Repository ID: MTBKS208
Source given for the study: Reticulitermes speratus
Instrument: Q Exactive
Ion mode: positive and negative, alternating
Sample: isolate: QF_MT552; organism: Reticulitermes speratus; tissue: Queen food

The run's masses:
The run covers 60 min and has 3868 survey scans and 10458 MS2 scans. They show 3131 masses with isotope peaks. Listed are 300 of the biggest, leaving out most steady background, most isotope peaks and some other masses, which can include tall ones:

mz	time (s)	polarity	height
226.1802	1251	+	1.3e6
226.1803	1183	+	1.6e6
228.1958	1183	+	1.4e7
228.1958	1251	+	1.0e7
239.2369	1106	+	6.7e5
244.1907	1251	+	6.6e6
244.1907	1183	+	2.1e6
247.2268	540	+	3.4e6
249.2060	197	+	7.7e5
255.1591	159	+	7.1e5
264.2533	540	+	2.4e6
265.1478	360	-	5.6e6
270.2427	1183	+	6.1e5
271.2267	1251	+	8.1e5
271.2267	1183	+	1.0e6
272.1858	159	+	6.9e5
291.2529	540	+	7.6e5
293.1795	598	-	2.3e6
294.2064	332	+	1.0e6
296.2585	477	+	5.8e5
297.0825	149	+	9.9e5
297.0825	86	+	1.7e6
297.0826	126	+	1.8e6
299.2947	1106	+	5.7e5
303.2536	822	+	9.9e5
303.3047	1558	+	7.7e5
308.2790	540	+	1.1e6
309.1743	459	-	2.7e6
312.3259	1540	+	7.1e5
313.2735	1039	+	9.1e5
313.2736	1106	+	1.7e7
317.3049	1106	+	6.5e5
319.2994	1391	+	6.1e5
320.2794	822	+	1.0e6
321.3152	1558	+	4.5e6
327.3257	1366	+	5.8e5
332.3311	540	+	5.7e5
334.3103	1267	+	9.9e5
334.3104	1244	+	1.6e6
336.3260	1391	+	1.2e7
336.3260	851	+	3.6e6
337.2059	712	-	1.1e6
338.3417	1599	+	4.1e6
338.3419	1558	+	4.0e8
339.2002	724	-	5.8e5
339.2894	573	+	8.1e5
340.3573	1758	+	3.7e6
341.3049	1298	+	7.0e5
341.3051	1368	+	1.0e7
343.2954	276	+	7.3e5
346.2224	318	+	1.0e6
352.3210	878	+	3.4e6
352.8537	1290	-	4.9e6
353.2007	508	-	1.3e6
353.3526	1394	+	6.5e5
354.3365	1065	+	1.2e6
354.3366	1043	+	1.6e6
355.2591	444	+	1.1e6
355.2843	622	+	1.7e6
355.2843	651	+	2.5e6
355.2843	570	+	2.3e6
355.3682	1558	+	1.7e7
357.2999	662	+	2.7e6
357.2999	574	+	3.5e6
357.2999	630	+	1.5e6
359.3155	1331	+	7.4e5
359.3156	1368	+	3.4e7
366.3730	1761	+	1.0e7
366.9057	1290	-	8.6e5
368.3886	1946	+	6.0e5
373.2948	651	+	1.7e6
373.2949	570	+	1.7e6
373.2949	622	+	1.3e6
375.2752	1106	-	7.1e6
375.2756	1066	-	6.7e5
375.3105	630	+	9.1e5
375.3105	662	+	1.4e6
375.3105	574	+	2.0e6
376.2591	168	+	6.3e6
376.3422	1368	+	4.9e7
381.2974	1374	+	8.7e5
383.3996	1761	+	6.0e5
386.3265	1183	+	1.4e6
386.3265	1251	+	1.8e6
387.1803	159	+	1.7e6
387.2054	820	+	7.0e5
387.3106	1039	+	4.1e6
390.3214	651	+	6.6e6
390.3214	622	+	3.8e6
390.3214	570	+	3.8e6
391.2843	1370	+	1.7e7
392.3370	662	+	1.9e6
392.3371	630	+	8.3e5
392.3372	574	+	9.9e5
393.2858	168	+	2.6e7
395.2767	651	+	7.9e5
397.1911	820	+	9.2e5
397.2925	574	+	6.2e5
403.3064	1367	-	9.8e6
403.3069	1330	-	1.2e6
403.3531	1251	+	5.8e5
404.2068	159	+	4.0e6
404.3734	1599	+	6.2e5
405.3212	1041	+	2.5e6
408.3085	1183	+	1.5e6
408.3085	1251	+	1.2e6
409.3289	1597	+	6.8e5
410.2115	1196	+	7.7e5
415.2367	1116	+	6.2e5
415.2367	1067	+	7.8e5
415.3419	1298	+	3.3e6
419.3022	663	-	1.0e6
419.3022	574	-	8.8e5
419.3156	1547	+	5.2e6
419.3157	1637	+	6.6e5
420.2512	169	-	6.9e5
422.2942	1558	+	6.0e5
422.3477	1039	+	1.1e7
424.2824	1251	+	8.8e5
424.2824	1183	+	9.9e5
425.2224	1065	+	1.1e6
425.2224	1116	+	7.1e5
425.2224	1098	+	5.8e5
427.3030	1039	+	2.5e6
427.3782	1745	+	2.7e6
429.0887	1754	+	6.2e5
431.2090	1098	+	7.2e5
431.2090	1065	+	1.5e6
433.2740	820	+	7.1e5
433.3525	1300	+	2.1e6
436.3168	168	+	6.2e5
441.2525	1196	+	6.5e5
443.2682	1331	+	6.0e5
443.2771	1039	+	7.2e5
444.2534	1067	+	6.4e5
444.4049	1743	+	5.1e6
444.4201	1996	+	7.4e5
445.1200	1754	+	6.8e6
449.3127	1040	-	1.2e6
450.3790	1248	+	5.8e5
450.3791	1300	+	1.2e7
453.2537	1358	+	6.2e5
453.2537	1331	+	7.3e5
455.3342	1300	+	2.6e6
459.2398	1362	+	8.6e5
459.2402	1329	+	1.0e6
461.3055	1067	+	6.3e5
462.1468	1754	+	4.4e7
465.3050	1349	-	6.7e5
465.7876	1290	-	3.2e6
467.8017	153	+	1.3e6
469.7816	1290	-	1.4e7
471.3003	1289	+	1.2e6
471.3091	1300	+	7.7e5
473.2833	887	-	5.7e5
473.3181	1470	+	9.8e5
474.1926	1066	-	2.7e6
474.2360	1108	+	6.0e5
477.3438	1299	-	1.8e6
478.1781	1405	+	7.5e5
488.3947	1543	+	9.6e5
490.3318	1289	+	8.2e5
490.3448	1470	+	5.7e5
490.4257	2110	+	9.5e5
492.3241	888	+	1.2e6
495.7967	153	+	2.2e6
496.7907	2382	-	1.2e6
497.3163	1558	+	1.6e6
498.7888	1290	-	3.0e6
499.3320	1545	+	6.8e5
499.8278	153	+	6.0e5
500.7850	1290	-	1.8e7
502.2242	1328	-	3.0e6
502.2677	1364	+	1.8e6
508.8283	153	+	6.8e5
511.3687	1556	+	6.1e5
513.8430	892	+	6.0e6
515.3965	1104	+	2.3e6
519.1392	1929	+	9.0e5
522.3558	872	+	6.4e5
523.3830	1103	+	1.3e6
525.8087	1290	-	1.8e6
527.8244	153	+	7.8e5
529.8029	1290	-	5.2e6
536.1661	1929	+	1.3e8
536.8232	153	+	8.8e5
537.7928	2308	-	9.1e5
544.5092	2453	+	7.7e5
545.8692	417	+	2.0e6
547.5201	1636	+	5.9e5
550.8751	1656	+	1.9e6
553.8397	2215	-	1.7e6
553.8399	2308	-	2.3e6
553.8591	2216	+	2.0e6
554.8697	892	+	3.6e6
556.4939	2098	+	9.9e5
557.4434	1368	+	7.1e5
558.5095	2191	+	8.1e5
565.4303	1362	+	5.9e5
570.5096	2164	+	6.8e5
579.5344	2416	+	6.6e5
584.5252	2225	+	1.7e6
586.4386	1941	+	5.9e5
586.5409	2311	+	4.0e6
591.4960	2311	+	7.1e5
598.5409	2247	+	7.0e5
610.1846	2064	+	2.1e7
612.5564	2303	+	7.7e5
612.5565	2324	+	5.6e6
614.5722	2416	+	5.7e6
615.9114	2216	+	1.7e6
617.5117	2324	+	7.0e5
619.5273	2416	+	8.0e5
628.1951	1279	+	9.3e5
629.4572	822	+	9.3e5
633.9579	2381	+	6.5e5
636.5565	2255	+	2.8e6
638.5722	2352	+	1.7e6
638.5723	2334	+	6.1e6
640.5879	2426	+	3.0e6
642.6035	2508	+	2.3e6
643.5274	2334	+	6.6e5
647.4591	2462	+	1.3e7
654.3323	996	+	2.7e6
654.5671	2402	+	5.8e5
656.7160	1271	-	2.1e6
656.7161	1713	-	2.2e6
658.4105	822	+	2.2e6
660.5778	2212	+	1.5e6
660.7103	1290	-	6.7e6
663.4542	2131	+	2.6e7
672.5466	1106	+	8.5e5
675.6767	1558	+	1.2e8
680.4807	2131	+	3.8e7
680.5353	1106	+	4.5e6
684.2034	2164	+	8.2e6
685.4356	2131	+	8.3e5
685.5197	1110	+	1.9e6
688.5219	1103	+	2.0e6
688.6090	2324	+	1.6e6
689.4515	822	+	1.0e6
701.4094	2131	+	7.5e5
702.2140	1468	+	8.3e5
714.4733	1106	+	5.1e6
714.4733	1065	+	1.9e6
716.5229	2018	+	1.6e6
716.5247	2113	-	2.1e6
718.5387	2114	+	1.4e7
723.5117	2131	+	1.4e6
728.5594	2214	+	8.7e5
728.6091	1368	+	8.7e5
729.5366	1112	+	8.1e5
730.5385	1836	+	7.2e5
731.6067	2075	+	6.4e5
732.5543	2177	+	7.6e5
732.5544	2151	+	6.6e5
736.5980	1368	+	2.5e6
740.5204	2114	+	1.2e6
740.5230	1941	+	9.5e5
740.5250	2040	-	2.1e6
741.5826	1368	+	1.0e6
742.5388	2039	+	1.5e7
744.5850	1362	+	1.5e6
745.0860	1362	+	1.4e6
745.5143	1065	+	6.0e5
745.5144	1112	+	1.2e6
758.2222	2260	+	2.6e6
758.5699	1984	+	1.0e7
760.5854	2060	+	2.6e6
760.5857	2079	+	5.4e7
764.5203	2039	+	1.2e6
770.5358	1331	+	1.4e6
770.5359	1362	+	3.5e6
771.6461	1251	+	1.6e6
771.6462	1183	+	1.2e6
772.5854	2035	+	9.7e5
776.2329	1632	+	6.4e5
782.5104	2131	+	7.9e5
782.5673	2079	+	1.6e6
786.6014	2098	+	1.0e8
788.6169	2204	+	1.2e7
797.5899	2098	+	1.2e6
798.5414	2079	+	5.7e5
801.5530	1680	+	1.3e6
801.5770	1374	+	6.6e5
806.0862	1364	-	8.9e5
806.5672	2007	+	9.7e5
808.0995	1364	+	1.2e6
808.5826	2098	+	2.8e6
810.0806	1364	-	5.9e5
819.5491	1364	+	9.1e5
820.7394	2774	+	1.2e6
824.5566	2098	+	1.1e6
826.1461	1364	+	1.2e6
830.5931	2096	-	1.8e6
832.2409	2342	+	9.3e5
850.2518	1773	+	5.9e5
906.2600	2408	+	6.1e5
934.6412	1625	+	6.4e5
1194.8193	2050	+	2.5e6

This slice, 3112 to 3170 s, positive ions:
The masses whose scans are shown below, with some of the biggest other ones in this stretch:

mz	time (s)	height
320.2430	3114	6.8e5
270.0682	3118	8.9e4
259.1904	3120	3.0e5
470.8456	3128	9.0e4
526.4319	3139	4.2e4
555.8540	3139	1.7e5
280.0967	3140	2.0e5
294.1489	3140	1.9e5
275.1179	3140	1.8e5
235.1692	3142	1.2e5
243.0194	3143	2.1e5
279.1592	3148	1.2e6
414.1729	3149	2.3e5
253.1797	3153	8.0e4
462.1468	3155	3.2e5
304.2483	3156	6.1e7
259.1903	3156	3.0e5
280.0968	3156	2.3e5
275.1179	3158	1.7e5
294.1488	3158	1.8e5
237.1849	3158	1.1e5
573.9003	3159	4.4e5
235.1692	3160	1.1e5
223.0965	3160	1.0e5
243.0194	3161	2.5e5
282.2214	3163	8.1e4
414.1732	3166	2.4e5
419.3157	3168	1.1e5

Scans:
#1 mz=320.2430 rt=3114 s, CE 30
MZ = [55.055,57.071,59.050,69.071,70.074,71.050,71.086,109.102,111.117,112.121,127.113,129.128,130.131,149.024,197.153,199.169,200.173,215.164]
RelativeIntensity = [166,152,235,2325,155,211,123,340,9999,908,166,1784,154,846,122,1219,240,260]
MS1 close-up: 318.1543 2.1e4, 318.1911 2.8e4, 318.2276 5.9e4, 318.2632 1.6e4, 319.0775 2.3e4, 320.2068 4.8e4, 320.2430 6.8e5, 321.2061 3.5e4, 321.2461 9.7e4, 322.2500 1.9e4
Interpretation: Likely formula C16H30O5 ([M+NH4]+, ion C16H34NO5+).
Peak assignments:
69.071 = C5H9+
111.117 = C8H15+
129.128 = C8H17O+
199.169 = C12H23O2+

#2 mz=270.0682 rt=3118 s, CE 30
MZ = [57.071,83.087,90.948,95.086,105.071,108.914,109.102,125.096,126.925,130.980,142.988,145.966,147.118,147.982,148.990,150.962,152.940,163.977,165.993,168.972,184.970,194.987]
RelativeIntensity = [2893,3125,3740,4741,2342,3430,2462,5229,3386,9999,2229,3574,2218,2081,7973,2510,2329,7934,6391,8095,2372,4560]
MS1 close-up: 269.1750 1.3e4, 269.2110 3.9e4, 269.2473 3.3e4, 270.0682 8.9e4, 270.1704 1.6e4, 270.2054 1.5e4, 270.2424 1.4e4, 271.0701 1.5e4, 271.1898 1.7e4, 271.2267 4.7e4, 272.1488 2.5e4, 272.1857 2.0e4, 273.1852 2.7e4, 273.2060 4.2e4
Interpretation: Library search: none. Formula: undetermined.

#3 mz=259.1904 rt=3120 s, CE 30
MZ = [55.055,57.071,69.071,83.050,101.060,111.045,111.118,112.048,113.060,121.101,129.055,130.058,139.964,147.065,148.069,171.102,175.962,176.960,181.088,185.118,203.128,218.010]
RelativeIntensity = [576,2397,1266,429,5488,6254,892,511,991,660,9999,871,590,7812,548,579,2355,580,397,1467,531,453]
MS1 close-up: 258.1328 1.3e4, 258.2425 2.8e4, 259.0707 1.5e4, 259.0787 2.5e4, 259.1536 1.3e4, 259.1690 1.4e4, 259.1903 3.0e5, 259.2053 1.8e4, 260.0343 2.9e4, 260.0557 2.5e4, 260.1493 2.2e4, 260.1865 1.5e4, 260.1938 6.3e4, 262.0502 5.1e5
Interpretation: Likely formula C14H26O4 ([M+H]+, ion C14H27O4+).
Structure candidates for C14H26O4 [M+H]+, most likely first:
Diisobutyl adipate, CC(C)COC(=O)CCCCC(=O)OCC(C)C (49%)
dibutyladipate, CCCCOC(=O)CCCCC(=O)OCCCC (13%)
other (38%)
Peak assignments:
55.055 = C4H7+
57.071 = C4H9+
69.071 = C5H9+
83.050 = C5H7O+
101.060 = C5H9O2+
111.045 = C6H7O2+
111.118 = C8H15+
113.060 = C6H9O2+
121.101 = C9H13+
129.055 = C6H9O3+
147.065 = C6H11O4+
171.102 = C9H15O3+ (loss of C5H12O)
185.118 = C10H17O3+ (loss of C4H10O)
203.128 = C10H19O4+ (loss of C4H8)

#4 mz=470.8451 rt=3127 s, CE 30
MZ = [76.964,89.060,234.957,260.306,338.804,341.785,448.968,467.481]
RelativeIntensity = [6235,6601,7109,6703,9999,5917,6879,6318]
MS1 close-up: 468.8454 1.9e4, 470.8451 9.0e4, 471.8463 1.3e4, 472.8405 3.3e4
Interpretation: Reads as inorganic or metal-containing ion.

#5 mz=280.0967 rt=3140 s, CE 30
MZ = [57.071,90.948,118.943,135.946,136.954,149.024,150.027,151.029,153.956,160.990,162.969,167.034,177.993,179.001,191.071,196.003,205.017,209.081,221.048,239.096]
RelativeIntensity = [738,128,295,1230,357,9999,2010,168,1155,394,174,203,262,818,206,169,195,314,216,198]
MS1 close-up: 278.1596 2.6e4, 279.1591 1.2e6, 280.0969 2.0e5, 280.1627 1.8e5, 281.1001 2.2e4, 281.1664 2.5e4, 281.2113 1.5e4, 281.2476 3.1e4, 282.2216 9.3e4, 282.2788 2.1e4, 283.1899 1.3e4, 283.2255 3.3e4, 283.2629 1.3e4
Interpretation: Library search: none. Ranked ion formulas (unconfirmed): C17H14NO3+ 0.47.

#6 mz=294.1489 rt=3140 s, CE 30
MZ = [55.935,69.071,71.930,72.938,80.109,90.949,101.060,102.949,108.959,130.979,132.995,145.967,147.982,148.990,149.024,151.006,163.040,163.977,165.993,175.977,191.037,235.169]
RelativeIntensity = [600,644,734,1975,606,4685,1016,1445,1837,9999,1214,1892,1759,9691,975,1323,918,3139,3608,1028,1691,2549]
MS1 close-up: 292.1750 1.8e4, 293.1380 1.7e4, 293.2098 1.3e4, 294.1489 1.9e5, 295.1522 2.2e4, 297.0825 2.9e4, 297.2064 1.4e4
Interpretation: Probably not a sample metabolite as such: iron adduct ion, FeC12H30O4+.

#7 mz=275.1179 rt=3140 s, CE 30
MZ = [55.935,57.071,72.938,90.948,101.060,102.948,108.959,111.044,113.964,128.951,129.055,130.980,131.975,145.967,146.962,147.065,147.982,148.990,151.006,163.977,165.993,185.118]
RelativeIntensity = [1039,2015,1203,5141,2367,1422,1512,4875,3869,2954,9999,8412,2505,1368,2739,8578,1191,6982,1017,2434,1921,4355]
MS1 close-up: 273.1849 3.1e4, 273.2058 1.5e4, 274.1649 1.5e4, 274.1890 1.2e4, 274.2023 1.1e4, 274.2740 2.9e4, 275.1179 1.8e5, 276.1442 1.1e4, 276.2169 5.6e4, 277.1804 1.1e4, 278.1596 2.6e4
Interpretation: Probably not a sample metabolite as such: iron adduct ion, FeC11H25NO3+.

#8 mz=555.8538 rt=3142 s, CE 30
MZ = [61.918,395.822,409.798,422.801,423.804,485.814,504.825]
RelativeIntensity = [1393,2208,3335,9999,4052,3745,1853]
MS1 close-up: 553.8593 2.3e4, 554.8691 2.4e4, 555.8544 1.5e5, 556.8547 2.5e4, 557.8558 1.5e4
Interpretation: Reads as inorganic or metal-containing ion.

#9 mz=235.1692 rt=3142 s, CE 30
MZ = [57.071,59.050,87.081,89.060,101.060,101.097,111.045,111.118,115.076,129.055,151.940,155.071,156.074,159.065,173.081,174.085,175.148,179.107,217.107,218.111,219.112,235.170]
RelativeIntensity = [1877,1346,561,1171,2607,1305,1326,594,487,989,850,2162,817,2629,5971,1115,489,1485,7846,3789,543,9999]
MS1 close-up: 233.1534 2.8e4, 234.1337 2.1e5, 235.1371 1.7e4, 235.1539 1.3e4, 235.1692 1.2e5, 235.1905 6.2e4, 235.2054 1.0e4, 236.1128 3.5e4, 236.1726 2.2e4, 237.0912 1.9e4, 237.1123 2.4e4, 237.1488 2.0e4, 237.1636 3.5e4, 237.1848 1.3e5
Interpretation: Tentative composition C15H23O2+. The call may need more than this one scan. Much of the strong signal is not assigned to this ion.

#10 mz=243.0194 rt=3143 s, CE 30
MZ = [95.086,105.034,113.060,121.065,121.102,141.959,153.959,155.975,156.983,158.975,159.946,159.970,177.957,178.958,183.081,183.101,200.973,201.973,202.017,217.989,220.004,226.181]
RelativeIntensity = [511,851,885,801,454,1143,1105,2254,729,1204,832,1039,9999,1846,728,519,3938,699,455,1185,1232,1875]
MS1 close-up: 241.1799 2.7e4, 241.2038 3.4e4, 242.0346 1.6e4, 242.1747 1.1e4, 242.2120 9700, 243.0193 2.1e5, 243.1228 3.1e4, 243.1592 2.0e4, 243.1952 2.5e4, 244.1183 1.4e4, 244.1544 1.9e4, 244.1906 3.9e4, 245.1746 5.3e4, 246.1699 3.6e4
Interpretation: Reads as inorganic or metal-containing ion.

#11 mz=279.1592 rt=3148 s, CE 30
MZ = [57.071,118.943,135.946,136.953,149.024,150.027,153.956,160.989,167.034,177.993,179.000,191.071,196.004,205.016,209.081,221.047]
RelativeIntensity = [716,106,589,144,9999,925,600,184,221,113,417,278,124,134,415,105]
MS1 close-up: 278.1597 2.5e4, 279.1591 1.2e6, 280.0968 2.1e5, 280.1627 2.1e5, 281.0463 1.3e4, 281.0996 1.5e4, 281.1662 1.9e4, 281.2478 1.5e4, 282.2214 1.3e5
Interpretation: Tentative composition C16H23O4+. The call may need more than this one scan.
Peak assignments:
57.071 = C4H9+
149.024 = C8H5O3+
209.081 = C11H13O4+ (loss of C5H10)

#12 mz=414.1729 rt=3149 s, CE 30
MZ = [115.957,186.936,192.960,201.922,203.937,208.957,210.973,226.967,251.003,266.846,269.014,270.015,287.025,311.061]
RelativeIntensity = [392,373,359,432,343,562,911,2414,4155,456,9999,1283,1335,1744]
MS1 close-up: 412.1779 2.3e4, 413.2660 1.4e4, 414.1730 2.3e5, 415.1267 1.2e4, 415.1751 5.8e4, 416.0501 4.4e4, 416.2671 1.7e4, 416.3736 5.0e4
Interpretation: Probably not a sample metabolite as such: iron adduct ion, FeC16H38O6S+.

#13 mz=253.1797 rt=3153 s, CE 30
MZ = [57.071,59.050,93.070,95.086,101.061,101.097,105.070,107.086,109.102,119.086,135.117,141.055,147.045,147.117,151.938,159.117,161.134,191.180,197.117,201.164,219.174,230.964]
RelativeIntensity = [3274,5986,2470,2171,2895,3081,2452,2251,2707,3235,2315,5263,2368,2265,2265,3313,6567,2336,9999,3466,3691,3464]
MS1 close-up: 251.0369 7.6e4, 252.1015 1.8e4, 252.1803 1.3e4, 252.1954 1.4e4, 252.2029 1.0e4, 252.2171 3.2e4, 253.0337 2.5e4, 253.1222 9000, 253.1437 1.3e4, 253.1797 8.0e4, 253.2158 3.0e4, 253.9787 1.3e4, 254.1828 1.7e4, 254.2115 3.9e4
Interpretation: Likely formula C15H24O3 ([M+H]+, ion C15H25O3+). The spectrum may be mixed.
Peak assignments:
57.071 = C4H9+
59.050 = C3H7O+
93.070 = C7H9+
95.086 = C7H11+
101.061 = C5H9O2+
101.097 = C6H13O+
105.070 = C8H9+
107.086 = C8H11+
109.102 = C8H13+
119.086 = C9H11+
135.117 = C10H15+
141.055 = C7H9O3+
147.117 = C11H15+
159.117 = C12H15+
161.134 = C12H17+ (loss of C3H8O3)
191.180 = C14H23+ (loss of CH2O3)
197.117 = C11H17O3+ (loss of C4H8)

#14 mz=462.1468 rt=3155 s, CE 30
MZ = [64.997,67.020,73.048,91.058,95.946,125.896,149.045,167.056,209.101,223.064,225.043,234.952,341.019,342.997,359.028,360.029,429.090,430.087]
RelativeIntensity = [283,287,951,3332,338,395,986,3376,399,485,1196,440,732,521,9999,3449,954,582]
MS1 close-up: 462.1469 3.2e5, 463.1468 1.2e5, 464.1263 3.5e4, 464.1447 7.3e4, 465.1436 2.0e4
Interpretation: Reads as siloxane background ion.

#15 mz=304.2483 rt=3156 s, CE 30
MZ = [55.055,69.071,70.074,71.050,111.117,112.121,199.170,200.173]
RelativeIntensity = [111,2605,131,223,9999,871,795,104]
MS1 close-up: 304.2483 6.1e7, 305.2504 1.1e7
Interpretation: Likely 2,2,4-Trimethyl-1,3-pentadienol diisobutyrate, CC(C)C(=O)OCC(C)(C)C(OC(=O)C(C)C)C(C)C (C16H30O4, [M+NH4]+). Likely class: Carboxylic acids and derivatives.
Structure candidates for C16H30O4 [M+NH4]+, most likely first:
2,2,4-Trimethyl-1,3-pentadienol diisobutyrate, CC(C)C(=O)OCC(C)(C)C(OC(=O)C(C)C)C(C)C (87%)
(3-butanoyloxy-2,2,4-trimethylpentyl) butanoate, CCCC(=O)OCC(C)(C)C(OC(=O)CCC)C(C)C (4%)
other (9%)
Peak assignments:
69.071 = C5H9+
111.117 = C8H15+
199.170 = C12H23O2+

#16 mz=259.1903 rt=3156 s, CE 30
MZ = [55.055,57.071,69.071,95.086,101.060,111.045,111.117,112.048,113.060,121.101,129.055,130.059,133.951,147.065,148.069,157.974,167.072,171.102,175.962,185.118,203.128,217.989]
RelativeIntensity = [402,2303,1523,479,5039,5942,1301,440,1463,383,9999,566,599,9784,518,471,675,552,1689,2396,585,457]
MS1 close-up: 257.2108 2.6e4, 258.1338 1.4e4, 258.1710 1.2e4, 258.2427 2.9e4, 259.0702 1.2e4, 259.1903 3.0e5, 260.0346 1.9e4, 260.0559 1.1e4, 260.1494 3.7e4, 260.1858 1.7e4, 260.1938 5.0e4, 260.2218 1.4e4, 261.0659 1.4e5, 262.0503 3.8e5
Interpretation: Likely formula C14H26O4 ([M+H]+, ion C14H27O4+).
Peak assignments:
55.055 = C4H7+
57.071 = C4H9+
69.071 = C5H9+
95.086 = C7H11+
101.060 = C5H9O2+
111.045 = C6H7O2+
111.117 = C8H15+
113.060 = C6H9O2+
129.055 = C6H9O3+
147.065 = C6H11O4+
171.102 = C9H15O3+ (loss of C5H12O)
185.118 = C10H17O3+ (loss of C4H10O)
203.128 = C10H19O4+ (loss of C4H8)

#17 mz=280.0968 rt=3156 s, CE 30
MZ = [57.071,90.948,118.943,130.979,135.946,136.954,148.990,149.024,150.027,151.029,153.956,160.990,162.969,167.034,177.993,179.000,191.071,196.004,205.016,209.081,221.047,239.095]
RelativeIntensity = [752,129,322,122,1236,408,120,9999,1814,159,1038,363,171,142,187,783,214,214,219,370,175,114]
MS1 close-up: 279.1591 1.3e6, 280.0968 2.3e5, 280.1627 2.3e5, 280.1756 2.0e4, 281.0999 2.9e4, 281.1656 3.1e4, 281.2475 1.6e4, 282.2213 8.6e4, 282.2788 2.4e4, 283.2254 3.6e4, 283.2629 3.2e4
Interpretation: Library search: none. Ranked ion formulas (unconfirmed): C17H14NO3+ 0.59. Top candidate: [M+H]+ of C17H13NO3. The spectrum may be mixed.

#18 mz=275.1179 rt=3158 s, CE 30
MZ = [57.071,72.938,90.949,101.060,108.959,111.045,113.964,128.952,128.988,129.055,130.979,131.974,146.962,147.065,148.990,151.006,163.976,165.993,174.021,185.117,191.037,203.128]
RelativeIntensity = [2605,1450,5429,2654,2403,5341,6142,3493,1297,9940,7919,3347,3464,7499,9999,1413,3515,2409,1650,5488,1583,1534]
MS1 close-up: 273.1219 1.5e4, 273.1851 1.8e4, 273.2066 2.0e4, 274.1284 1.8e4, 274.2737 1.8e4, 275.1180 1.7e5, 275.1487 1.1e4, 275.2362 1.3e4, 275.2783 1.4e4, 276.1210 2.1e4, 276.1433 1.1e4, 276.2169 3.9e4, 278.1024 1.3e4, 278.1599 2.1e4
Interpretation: Probably not a sample metabolite as such: iron adduct ion, FeC11H25NO3+.

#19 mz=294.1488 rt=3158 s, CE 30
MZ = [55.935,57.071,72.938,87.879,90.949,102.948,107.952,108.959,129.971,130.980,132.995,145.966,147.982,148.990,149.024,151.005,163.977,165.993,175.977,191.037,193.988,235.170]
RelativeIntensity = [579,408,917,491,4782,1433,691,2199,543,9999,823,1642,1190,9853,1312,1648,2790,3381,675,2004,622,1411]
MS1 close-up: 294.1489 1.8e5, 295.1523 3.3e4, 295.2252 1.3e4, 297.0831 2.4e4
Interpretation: Probably not a sample metabolite as such: iron adduct ion, FeC12H30O4+.

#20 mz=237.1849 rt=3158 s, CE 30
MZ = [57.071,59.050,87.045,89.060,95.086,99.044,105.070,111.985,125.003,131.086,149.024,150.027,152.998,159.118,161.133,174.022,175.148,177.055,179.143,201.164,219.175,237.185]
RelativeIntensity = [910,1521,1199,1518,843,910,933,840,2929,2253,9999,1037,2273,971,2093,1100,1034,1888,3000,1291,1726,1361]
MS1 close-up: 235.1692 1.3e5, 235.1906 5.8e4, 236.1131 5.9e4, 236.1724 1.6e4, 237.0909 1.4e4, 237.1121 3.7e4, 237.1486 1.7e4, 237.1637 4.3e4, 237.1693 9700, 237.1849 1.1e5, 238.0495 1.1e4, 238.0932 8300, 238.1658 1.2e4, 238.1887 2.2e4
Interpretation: Likely formula C15H24O2 ([M+H]+, ion C15H25O2+). Much of the strong signal is not assigned to this ion. The spectrum may be mixed.

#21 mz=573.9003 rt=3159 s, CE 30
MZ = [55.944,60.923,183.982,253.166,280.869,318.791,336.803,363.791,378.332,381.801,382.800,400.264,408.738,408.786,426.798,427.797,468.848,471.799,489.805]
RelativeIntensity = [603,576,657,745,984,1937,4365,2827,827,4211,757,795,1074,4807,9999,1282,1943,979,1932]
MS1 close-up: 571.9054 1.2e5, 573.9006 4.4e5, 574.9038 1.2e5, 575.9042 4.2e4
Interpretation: Reads as inorganic or metal-containing ion.

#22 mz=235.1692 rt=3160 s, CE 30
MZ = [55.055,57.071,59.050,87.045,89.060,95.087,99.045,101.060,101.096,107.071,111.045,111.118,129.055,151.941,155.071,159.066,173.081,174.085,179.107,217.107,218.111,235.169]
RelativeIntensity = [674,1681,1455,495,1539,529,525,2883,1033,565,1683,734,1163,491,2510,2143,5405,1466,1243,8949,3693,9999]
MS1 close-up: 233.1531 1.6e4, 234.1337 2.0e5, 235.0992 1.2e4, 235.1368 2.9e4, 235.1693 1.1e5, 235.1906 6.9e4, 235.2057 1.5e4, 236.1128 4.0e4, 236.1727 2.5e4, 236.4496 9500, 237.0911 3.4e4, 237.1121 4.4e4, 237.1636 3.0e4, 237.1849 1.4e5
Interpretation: Tentative composition C15H23O2+. The call may need more than this one scan. Much of the strong signal is not assigned to this ion. The spectrum may be mixed.

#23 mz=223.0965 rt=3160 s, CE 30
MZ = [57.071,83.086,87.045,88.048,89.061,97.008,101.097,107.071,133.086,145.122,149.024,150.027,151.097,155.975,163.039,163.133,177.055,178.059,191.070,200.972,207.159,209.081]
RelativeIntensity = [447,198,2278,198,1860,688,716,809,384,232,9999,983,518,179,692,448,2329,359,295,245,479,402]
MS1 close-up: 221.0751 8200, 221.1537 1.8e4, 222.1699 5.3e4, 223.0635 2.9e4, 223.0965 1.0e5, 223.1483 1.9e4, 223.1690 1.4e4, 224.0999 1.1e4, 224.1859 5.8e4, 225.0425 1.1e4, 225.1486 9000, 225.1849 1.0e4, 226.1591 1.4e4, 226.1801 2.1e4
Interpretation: Likely Diethyl phthalate, CCOC(=O)c1ccccc1C(=O)OCC (C12H14O4, [M+H]+). Likely class: Benzene and substituted derivatives.
Structure candidates for C12H14O4 [M+H]+, most likely first:
Diethyl phthalate, CCOC(=O)c1ccccc1C(=O)OCC (85%)
other (15%)
Peak assignments:
57.071 = C4H9+
87.045 = C4H7O2+
89.061 = C4H9O2+
107.071 = C4H11O3+
149.024 = C8H5O3+ (loss of C4H10O)
163.039 = C9H7O3+ (loss of C3H8O)
177.055 = C10H9O3+ (loss of C2H6O)
209.081 = C11H13O4+ (loss of CH2)

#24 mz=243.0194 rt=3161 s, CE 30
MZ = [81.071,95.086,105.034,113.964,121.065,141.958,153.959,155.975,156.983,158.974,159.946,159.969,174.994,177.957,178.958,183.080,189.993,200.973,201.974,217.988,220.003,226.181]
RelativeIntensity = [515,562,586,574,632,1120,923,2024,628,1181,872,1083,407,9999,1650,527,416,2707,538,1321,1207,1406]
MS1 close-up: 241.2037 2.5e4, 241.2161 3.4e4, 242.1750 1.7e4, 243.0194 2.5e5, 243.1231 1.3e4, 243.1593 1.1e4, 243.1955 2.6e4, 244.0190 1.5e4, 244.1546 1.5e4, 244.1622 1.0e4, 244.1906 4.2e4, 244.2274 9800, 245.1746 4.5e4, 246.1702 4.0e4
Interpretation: Reads as inorganic or metal-containing ion.

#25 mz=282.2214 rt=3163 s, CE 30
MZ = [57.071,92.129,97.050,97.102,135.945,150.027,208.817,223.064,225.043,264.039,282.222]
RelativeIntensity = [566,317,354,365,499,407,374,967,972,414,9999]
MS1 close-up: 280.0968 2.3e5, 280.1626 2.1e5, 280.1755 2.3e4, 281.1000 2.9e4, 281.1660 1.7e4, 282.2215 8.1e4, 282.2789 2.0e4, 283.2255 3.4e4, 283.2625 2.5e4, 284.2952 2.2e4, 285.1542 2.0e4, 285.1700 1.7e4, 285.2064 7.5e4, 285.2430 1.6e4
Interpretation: Reads as siloxane background ion. A better scan would help confirm this.

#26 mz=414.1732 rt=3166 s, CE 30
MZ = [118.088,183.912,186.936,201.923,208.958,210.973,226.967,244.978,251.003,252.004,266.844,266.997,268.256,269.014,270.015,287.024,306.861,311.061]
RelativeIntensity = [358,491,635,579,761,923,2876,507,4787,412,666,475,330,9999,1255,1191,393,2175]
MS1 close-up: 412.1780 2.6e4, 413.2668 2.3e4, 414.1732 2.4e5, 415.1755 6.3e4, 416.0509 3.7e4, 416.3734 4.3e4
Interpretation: Probably not a sample metabolite as such: iron adduct ion, FeC16H38O6S+.

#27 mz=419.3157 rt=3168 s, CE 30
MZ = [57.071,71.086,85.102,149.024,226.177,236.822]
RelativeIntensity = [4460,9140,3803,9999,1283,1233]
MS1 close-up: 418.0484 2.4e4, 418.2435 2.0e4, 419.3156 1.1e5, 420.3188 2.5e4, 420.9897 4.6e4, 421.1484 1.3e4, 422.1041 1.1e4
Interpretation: Likely formula C26H42O4 ([M+H]+, ion C26H43O4+).
Peak assignments:
57.071 = C4H9+
71.086 = C5H11+
85.102 = C6H13+
149.024 = C8H5O3+

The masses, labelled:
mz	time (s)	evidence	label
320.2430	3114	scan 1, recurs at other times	probably C16H30O5 [M+NH4]+ (perhaps background, or a peak's tail)
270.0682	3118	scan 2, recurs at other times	not assigned (perhaps background, or a peak's tail)
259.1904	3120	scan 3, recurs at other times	probably C14H26O4 [M+H]+ (perhaps background, or a peak's tail)
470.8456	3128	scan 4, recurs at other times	probably an inorganic or metal-containing ion (perhaps background, or a peak's tail)
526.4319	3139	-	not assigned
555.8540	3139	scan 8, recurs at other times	probably an inorganic or metal-containing ion (perhaps background, or a peak's tail)
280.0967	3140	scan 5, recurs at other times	not assigned (perhaps background, or a peak's tail)
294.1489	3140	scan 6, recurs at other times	probably an iron adduct ion (perhaps background, or a peak's tail)
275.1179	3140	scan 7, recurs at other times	probably an iron adduct ion (perhaps background, or a peak's tail)
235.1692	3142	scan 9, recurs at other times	tentatively C15H23O2+ (the spectrum may be mixed) (perhaps background, or a peak's tail)
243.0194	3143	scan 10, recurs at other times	probably an inorganic or metal-containing ion (perhaps background, or a peak's tail)
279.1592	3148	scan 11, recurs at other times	tentatively C16H23O4+ (perhaps background, or a peak's tail)
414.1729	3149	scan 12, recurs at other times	probably an iron adduct ion (perhaps background, or a peak's tail)
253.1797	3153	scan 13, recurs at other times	probably C15H24O3 [M+H]+ (the spectrum may be mixed) (perhaps background, or a peak's tail)
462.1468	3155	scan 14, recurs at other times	probably a siloxane background ion (perhaps background, or a peak's tail)
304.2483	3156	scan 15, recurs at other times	likely 2,2,4-Trimethyl-1,3-pentadienol diisobutyrate, C16H30O4 [M+NH4]+, usually a lab contaminant (perhaps background, or a peak's tail)
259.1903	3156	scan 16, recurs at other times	probably C14H26O4 [M+H]+ (perhaps background, or a peak's tail)
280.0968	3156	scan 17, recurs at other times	not assigned (perhaps background, or a peak's tail)
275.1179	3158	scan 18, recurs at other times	probably an iron adduct ion (perhaps background, or a peak's tail)
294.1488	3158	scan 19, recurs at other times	probably an iron adduct ion (perhaps background, or a peak's tail)
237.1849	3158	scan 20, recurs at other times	probably C15H24O2 [M+H]+ (the spectrum may be mixed) (perhaps background, or a peak's tail)
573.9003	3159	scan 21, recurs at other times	probably an inorganic or metal-containing ion (perhaps background, or a peak's tail)
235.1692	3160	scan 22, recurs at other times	tentatively C15H23O2+ (the spectrum may be mixed) (perhaps background, or a peak's tail)
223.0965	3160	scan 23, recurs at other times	likely Diethyl phthalate, C12H14O4 [M+H]+, usually a lab contaminant (perhaps background, or a peak's tail)
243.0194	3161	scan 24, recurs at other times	probably an inorganic or metal-containing ion (perhaps background, or a peak's tail)
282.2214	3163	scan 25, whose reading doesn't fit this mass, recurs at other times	not assigned (perhaps background, or a peak's tail)
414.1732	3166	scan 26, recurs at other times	probably an iron adduct ion (perhaps background, or a peak's tail)
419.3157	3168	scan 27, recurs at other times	probably C26H42O4 [M+H]+ (perhaps background, or a peak's tail)